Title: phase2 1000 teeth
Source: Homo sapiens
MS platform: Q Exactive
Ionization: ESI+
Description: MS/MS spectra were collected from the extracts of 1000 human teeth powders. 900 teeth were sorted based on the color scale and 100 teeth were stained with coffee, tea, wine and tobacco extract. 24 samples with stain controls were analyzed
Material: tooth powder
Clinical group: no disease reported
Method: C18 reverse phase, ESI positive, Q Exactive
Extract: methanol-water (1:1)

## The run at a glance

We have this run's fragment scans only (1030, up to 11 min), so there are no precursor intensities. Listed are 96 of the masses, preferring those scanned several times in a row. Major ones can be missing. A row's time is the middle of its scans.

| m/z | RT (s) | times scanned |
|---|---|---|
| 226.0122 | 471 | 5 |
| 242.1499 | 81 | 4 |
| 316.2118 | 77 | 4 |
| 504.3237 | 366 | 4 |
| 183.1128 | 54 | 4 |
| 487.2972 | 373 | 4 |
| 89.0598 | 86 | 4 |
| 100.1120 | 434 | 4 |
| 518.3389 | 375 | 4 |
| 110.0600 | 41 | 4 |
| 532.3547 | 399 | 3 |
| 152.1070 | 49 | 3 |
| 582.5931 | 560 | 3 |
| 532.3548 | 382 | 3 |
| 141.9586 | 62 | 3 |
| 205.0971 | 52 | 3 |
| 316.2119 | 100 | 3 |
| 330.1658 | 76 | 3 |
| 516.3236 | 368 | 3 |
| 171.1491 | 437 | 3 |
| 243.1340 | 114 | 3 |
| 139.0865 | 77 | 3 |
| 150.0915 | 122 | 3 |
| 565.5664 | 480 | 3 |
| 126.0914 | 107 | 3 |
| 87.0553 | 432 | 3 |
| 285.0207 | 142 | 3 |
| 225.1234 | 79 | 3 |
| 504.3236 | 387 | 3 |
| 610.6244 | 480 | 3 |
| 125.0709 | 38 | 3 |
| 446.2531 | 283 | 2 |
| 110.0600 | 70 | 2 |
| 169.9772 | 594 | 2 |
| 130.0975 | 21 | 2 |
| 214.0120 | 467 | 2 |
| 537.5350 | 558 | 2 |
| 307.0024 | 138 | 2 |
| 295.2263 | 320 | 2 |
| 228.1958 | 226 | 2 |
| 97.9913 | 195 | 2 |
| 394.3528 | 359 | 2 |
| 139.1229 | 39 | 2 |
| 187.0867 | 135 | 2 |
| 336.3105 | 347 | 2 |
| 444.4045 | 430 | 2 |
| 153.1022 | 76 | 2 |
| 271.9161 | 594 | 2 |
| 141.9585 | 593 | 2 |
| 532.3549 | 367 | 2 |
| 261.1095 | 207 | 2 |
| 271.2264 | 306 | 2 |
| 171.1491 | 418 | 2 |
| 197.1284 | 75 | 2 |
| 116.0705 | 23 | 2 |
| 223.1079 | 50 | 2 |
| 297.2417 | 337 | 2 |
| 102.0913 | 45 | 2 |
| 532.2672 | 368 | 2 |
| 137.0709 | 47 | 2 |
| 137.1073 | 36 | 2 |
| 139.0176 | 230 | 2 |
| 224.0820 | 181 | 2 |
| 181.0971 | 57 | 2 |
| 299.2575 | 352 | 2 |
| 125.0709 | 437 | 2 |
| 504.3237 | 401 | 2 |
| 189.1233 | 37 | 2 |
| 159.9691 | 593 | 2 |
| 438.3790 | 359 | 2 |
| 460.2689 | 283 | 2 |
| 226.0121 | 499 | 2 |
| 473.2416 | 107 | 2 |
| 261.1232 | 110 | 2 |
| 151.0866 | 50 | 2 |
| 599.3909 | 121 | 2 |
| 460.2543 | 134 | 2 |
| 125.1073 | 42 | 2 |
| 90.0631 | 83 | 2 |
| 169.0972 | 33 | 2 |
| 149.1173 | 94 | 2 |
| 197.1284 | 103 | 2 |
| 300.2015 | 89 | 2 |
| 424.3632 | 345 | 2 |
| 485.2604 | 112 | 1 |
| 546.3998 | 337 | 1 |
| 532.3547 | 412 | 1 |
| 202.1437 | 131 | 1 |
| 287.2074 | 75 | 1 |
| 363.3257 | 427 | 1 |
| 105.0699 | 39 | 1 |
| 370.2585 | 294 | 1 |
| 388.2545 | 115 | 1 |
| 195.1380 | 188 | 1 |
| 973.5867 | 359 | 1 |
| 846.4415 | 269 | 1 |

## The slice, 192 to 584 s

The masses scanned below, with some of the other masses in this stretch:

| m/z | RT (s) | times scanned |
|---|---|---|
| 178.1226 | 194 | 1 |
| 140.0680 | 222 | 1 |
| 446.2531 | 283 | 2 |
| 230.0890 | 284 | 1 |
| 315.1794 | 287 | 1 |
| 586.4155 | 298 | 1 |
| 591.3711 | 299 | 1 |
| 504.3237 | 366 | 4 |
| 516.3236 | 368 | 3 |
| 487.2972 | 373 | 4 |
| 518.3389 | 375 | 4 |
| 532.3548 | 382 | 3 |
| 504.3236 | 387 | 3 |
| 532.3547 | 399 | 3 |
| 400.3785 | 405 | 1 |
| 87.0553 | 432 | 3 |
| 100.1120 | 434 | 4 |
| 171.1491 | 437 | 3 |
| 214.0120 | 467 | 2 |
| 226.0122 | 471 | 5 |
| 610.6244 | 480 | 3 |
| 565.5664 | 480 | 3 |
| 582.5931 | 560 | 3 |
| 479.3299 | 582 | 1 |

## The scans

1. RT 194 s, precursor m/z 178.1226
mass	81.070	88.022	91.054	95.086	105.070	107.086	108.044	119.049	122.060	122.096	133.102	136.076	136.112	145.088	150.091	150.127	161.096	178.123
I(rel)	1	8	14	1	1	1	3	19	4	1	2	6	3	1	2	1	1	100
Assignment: C11H16NO+; most likely C11H15NO as [M+H]+. No structure assigned. Estimated probability 0.84.
Fragment ions:
  m/z 178.123 precursor
  m/z 161.096 C11H13O+
  m/z 150.127 C10H16N+
  m/z 150.091 C9H12NO+
  m/z 136.112 C9H14N+
  m/z 136.076 C8H10NO+
  m/z 133.102 C10H13+
  m/z 122.096 C8H12N+
  m/z 122.060 C7H8NO+
  m/z 119.049 C8H7O+
  m/z 108.044 C6H6NO+
  m/z 107.086 C8H11+
  m/z 105.070 C8H9+
  m/z 95.086 C7H11+
  m/z 91.054 C7H7+
  m/z 81.070 C6H9+

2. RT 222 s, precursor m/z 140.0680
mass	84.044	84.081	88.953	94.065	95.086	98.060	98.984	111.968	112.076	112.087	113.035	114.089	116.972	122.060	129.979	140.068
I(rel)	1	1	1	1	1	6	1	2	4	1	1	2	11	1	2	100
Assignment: Reads as inorganic or metal-containing ion. A better scan would help confirm this. Estimated probability 0.78.

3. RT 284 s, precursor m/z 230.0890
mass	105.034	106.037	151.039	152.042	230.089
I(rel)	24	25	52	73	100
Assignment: Ion formula C14H13O3+; adduct and structure open. The selected precursor is its M+1 isotope peak.

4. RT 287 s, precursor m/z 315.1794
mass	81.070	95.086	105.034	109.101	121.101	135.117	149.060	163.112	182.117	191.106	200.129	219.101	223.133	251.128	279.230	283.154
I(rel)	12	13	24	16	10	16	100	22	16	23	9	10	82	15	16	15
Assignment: C16H27O6+; most likely C16H26O6 as [M+H]+. No structure assigned. Estimated probability 0.89.
Fragment ions:
  m/z 283.154 C15H23O5+
  m/z 251.128 C14H19O4+
  m/z 223.133 C13H19O3+
  m/z 219.101 C13H15O3+
  m/z 163.112 C11H15O+
  m/z 149.060 C9H9O2+
  m/z 135.117 C10H15+
  m/z 121.101 C9H13+
  m/z 109.101 C8H13+
  m/z 105.034 C7H5O+
  m/z 95.086 C7H11+
  m/z 81.070 C6H9+

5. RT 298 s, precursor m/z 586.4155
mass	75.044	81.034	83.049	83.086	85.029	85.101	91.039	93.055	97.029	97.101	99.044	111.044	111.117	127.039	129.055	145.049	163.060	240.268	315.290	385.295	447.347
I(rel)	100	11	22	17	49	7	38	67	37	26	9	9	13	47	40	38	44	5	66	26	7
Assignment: Tentative formulas, best first: C28H60NO11+ 0.35. Small ions: 129.055 C6H9O3+, 127.039 C6H7O3+, 111.117 C8H15+, 111.044 C6H7O2+, 99.044 C5H7O2+, 97.101 C7H13+, 97.029 C5H5O2+, 93.055 C3H9O3+, 91.039 C3H7O3+, 85.101 C6H13+, 85.029 C4H5O2+, 83.086 C6H11+, 83.049 C5H7O+, 81.034 C5H5O+, 75.044 C3H7O2+.

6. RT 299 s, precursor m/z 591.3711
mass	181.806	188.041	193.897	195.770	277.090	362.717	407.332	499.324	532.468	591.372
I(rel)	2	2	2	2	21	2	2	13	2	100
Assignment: Tentative formulas, best first: C34H55O6S+ 0.14.

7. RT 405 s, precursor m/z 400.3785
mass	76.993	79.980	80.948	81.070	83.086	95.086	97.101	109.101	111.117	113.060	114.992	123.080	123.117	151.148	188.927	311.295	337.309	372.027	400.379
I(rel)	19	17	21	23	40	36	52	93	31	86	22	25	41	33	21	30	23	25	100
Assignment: Tentative composition C24H50NO3+. Estimated probability 0.86.
Fragment ions:
  m/z 400.379 precursor
  m/z 337.309 C22H41O2+
  m/z 311.295 C20H39O2+
  m/z 151.148 C11H19+
  m/z 123.117 C9H15+
  m/z 123.080 C8H11O+
  m/z 113.060 C6H9O2+
  m/z 111.117 C8H15+
  m/z 109.101 C8H13+
  m/z 97.101 C7H13+
  m/z 95.086 C7H11+
  m/z 83.086 C6H11+
  m/z 81.070 C6H9+

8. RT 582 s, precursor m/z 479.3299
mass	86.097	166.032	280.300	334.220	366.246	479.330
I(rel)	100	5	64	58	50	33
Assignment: Tentative formulas, best first: C27H47N2O3S+ 0.71. If right, neutral C27H46N2O3S, [M+H]+. Under C27H47N2O3S+: fragment formulas: 366.246 C21H36NO2S+, 334.220 C20H32NOS+, 280.300 C19H38N+, 166.032 C8H8NOS+, 86.097 C5H12N+.

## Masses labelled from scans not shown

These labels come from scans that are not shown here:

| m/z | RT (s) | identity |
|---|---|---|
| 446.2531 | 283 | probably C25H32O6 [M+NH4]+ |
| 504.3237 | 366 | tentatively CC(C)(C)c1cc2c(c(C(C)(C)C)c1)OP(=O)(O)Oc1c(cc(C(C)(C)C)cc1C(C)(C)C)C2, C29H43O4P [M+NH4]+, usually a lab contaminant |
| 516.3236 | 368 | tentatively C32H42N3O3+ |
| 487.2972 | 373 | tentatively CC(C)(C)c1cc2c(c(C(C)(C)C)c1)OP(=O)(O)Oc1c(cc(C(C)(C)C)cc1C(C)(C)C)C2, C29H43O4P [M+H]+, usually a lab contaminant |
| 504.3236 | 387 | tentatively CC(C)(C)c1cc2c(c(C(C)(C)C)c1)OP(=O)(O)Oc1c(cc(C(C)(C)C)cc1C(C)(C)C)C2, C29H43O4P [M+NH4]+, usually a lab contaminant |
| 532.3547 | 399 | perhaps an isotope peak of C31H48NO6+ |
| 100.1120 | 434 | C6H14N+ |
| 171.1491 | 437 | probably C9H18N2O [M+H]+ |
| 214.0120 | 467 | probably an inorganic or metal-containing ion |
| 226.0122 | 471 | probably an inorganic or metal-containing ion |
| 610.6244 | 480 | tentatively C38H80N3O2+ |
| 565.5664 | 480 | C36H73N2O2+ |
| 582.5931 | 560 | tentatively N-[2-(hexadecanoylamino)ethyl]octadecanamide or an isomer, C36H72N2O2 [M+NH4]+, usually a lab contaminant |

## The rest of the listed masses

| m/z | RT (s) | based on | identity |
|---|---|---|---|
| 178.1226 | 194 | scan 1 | probably C11H15NO [M+H]+ |
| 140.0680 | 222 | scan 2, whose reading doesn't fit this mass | unassigned |
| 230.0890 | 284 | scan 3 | perhaps an isotope peak of C14H13O3+ |
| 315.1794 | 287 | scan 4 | probably C16H26O6 [M+H]+ |
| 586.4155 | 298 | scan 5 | unassigned |
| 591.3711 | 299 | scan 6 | unassigned |
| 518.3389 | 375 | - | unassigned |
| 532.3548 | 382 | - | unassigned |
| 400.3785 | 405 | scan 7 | tentatively C24H50NO3+ |
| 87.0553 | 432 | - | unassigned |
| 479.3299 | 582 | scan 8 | unassigned |